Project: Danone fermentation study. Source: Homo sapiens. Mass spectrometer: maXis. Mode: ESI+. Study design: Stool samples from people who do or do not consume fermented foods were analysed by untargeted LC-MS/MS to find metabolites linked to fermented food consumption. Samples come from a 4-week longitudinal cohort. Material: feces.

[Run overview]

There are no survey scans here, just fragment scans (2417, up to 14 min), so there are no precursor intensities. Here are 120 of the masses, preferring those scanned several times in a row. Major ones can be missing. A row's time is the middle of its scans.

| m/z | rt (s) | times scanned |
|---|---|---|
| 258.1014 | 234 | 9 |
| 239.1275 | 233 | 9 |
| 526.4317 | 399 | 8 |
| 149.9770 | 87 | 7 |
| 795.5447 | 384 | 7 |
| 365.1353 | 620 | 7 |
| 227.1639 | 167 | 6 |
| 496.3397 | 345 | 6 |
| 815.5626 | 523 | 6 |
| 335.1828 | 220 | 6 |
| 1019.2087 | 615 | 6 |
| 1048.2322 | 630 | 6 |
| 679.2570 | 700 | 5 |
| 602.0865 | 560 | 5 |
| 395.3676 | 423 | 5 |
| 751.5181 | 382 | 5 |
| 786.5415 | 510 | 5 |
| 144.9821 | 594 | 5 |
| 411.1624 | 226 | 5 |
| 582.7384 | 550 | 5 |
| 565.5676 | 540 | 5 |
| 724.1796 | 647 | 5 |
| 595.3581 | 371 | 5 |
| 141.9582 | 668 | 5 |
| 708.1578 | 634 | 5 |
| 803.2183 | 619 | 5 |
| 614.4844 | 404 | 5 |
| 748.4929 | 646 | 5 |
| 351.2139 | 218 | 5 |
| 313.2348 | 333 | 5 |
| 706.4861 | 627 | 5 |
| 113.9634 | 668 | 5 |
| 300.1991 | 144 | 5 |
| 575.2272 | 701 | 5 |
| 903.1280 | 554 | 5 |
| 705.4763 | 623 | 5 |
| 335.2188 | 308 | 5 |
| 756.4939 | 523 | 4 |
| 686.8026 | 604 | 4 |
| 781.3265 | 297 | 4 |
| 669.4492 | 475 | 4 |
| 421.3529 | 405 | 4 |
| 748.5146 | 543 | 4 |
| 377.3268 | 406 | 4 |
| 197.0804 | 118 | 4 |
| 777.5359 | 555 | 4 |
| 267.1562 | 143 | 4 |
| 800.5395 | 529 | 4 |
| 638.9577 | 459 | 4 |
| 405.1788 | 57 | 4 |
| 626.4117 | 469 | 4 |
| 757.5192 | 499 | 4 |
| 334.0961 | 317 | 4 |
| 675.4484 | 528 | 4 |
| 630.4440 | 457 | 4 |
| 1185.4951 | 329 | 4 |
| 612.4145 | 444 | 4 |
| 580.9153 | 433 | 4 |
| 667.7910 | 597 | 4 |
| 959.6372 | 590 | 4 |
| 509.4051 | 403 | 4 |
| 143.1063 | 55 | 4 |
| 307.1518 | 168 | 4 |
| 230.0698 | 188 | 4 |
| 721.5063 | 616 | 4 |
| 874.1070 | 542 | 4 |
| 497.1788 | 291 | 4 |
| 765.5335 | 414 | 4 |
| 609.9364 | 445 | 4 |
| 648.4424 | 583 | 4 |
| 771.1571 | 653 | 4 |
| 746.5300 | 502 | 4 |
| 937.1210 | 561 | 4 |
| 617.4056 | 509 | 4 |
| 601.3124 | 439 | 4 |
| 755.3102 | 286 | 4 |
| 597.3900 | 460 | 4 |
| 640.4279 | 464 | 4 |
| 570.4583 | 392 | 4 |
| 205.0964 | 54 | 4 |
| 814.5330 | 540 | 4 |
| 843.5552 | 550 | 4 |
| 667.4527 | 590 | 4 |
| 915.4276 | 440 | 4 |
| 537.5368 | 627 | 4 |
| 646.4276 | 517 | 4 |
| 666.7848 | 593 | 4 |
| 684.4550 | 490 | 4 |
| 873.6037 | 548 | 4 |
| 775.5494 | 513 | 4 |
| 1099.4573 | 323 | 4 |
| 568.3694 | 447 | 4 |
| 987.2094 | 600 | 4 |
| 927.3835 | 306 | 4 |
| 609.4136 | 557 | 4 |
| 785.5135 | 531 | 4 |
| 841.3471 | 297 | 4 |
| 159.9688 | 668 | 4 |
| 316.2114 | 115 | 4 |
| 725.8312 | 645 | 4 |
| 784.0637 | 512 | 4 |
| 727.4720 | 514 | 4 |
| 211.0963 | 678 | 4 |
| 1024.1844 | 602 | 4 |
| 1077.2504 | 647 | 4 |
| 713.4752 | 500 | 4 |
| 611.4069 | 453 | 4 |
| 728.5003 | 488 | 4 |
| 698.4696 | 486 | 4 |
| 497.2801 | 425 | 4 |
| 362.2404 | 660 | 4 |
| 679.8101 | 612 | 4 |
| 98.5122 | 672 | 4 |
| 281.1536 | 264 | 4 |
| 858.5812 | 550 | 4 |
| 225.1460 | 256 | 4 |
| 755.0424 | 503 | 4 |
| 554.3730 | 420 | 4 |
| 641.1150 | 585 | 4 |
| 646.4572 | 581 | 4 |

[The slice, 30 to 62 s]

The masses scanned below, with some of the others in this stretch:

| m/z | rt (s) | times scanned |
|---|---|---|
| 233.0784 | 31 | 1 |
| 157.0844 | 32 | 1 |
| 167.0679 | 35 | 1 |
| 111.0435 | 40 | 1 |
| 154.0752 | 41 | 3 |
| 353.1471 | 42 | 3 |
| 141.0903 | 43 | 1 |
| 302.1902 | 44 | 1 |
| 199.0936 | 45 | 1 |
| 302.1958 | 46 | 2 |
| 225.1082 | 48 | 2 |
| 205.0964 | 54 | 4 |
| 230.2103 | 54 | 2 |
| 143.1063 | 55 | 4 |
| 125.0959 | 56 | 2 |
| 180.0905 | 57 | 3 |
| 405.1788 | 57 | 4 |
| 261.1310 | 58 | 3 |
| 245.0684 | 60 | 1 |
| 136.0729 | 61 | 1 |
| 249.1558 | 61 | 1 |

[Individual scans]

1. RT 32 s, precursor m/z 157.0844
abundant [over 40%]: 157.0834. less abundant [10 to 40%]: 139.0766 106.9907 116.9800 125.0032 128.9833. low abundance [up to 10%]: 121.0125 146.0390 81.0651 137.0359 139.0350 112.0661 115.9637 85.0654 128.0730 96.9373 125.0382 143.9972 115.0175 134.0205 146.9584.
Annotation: Tentative composition C6H14NaO3+. The call may need more than this one scan.

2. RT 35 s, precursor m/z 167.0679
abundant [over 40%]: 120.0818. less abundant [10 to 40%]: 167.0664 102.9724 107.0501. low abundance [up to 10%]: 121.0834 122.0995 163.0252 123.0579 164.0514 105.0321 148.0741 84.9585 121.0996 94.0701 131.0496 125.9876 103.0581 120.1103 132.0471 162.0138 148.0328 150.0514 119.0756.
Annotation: Reads as inorganic or metal-containing ion. A better scan would help confirm this.

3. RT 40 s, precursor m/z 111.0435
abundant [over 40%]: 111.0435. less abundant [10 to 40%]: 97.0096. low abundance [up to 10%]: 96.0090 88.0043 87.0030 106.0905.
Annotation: Tentative composition C6H7O2+. A better scan would help confirm this.

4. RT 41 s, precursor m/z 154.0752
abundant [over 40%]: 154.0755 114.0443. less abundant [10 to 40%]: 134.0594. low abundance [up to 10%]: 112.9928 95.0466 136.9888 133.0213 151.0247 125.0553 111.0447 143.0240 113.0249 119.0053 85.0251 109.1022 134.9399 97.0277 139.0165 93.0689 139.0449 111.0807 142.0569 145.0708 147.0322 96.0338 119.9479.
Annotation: Small ions: 111.0447 C6H7O2+, 93.0689 C7H9+. Formula: undetermined. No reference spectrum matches.

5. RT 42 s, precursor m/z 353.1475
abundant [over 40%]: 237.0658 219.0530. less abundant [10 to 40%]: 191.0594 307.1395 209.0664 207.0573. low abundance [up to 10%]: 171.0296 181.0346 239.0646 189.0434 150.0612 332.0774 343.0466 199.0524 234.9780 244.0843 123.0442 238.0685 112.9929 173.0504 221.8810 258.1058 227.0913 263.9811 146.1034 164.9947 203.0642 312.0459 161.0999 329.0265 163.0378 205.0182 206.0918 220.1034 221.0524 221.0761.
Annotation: Ion C20H21N2O4+, likely [M+H]+ of C20H20N2O4; structure open. A better scan would help confirm this.
Possible structures for C20H20N2O4 [M+H]+ (probability):
CCOC(=O)CC1CC(C(=O)OCC)=C(c2ccccc2)C1(C#N)C#N: 0.11
something else: 0.89
Annotated peaks:
m/z 237.0658 C14H9N2O2+
m/z 219.0530 C11H9NO4+•
m/z 191.0594 C13H7N2+
m/z 163.0378 C9H7O3+
m/z 123.0442 C7H7O2+

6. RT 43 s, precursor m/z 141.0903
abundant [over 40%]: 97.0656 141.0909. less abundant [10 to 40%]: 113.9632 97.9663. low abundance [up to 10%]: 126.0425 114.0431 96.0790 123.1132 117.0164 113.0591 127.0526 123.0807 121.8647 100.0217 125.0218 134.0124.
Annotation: Composition C8H13O2+; not identified further.
Annotated peaks:
m/z 141.0909 precursor
m/z 123.0807 C8H11O+
m/z 113.0591 C6H9O2+
m/z 97.0656 C6H9O+

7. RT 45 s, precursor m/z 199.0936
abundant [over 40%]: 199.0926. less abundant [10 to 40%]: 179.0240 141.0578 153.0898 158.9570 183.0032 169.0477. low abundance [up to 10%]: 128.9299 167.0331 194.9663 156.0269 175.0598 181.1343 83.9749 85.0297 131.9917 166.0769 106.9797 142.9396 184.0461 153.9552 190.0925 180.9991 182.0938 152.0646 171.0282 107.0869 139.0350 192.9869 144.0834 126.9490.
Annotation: Tentative composition C8H16NaO4+. Another ion of the same compound would help confirm this.

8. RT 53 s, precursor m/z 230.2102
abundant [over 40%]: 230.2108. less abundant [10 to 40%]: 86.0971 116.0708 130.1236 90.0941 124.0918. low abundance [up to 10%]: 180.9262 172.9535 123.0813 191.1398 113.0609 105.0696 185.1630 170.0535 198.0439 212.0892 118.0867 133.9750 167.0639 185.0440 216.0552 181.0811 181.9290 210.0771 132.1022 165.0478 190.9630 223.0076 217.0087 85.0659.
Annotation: Tentative composition C13H28NO2+. A better scan would help confirm this.

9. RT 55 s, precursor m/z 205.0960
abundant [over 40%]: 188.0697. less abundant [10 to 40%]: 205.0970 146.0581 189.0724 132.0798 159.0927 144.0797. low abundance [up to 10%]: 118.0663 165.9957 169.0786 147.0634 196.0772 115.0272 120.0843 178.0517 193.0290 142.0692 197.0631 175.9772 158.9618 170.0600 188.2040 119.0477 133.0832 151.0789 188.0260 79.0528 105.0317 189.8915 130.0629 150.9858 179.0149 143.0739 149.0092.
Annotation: Likely Tryptophan, NC(Cc1c[nH]c2ccccc12)C(=O)O (C11H12N2O2, [M+H]+). Class: Indoles and derivatives. A better scan would help confirm this.
Possible structures for C11H12N2O2 [M+H]+ (probability):
Tryptophan, NC(Cc1c[nH]c2ccccc12)C(=O)O: 0.86
something else: 0.14
Annotated peaks:
m/z 205.0970 precursor
m/z 188.0697 C11H10NO2+
m/z 170.0600 C11H8NO+
m/z 144.0797 C10H10N+
m/z 132.0798 C9H10N+

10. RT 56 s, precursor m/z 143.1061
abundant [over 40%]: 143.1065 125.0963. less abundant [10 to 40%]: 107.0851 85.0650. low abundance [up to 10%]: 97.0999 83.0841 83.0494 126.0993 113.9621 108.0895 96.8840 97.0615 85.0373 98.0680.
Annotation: Ion C8H15O2+, likely [M+H]+ of C8H14O2; structure open. A better scan would help confirm this.
Annotated peaks:
m/z 143.1065 precursor
m/z 125.0963 C8H13O+
m/z 107.0851 C8H11+
m/z 85.0650 C5H9O+
m/z 83.0494 C5H7O+

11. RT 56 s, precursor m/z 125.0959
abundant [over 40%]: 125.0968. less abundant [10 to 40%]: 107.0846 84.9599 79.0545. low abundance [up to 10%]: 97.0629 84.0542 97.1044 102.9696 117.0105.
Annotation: Composition C8H13O+; not identified further. A better scan would help confirm this.

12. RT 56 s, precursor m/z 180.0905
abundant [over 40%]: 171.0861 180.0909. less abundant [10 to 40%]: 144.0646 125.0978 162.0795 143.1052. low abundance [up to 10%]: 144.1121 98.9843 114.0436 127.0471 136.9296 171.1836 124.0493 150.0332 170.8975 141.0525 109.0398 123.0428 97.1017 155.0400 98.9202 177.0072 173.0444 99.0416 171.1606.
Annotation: Precursor loses H2O to 162.0795. Small ions: 144.1121 C6H14N3O+. Formula: undetermined. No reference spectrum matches.

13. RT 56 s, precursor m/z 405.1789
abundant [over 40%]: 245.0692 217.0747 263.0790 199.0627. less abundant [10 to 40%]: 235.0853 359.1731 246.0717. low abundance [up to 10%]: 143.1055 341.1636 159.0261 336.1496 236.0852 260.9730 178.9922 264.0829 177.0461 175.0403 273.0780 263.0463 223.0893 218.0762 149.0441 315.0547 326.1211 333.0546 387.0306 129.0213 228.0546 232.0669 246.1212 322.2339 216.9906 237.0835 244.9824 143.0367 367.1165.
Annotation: Tentative composition C24H25N2O4+. A better scan would help confirm this.
Annotated peaks:
m/z 359.1731 C23H23N2O2+
m/z 341.1636 C23H21N2O+
m/z 245.0692 C13H11NO4+•
m/z 235.0853 C15H11N2O+
m/z 217.0747 C15H9N2+
m/z 199.0627 C12H9NO2+•

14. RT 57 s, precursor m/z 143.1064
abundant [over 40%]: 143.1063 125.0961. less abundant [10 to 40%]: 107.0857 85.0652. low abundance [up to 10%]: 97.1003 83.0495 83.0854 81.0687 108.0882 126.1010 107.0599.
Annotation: Composition C8H15O2+; not identified further.
Annotated peaks:
m/z 143.1063 precursor
m/z 125.0961 C8H13O+
m/z 107.0857 C8H11+
m/z 97.1003 C7H13+
m/z 85.0652 C5H9O+
m/z 83.0854 C6H11+
m/z 83.0495 C5H7O+

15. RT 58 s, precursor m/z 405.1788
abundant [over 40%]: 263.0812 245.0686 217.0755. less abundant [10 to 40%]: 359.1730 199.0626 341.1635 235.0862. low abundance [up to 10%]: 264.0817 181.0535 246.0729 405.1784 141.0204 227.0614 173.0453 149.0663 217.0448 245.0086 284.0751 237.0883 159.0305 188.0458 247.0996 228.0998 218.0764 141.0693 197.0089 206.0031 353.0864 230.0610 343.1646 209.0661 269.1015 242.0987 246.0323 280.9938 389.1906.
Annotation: Tentative composition C24H25N2O4+. A better scan would help confirm this.
Annotated peaks:
m/z 405.1784 precursor
m/z 359.1730 C23H23N2O2+
m/z 341.1635 C23H21N2O+
m/z 263.0812 C16H11N2O2+
m/z 245.0686 C13H11NO4+•
m/z 235.0862 C15H11N2O+
m/z 217.0755 C15H9N2+
m/z 199.0626 C12H9NO2+•

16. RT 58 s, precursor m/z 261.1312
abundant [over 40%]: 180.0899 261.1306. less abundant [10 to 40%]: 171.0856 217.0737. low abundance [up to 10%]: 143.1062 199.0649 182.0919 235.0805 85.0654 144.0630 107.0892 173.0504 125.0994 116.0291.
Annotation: Tentative composition C10H22NaO6+. Another ion of the same compound would help confirm this.

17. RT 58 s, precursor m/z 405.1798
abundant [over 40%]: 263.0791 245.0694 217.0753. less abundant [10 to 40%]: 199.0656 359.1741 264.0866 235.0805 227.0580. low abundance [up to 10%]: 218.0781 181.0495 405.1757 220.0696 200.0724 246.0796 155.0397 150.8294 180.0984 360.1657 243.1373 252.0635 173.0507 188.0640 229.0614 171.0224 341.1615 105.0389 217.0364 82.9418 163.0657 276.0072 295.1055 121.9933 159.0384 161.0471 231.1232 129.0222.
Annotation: Tentative composition C24H25N2O4+. A better scan would help confirm this.
Annotated peaks:
m/z 405.1757 precursor
m/z 359.1741 C23H23N2O2+
m/z 245.0694 C16H9N2O+
m/z 227.0580 C13H9NO3+•
m/z 217.0753 C15H9N2+
m/z 181.0495 C9H9O4+

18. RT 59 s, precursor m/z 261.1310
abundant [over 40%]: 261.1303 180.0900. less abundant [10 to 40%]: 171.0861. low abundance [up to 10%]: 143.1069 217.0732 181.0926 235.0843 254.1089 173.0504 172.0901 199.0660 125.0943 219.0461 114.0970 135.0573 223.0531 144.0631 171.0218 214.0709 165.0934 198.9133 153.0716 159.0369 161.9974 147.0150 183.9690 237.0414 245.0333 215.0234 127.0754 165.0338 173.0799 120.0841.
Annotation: Tentative composition C10H22NaO6+. Another ion of the same compound would help confirm this.

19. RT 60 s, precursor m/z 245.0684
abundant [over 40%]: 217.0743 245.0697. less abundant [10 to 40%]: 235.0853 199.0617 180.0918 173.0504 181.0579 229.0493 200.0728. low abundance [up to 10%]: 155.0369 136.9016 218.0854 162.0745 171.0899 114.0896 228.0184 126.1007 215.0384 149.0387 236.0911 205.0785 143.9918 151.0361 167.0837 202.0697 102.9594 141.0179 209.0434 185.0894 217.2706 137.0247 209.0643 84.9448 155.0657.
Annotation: Reads as metal adduct ion. A better scan would help confirm this.

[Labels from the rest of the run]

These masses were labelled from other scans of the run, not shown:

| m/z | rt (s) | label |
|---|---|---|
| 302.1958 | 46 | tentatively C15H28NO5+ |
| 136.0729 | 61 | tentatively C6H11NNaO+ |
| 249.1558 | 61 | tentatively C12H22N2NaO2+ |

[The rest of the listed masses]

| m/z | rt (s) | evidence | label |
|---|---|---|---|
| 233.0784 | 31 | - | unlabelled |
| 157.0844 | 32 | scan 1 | tentatively C6H14NaO3+ |
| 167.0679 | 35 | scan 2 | probably an inorganic or metal-containing ion |
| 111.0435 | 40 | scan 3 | tentatively C6H7O2+ |
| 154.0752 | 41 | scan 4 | unlabelled |
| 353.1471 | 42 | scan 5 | probably C20H20N2O4 [M+H]+ |
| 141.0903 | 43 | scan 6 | C8H13O2+ |
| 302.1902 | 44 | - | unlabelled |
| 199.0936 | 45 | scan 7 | tentatively C8H16NaO4+ |
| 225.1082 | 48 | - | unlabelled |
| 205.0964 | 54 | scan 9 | likely Tryptophan, C11H12N2O2 [M+H]+ |
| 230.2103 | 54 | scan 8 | tentatively C13H28NO2+ |
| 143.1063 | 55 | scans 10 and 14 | probably C8H14O2 [M+H]+ |
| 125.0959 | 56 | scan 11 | probably C8H13O+ |
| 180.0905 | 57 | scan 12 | unlabelled |
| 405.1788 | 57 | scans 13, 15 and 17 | tentatively C24H25N2O4+ |
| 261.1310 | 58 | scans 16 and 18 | tentatively C10H22NaO6+ |
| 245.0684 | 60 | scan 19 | probably a metal adduct ion |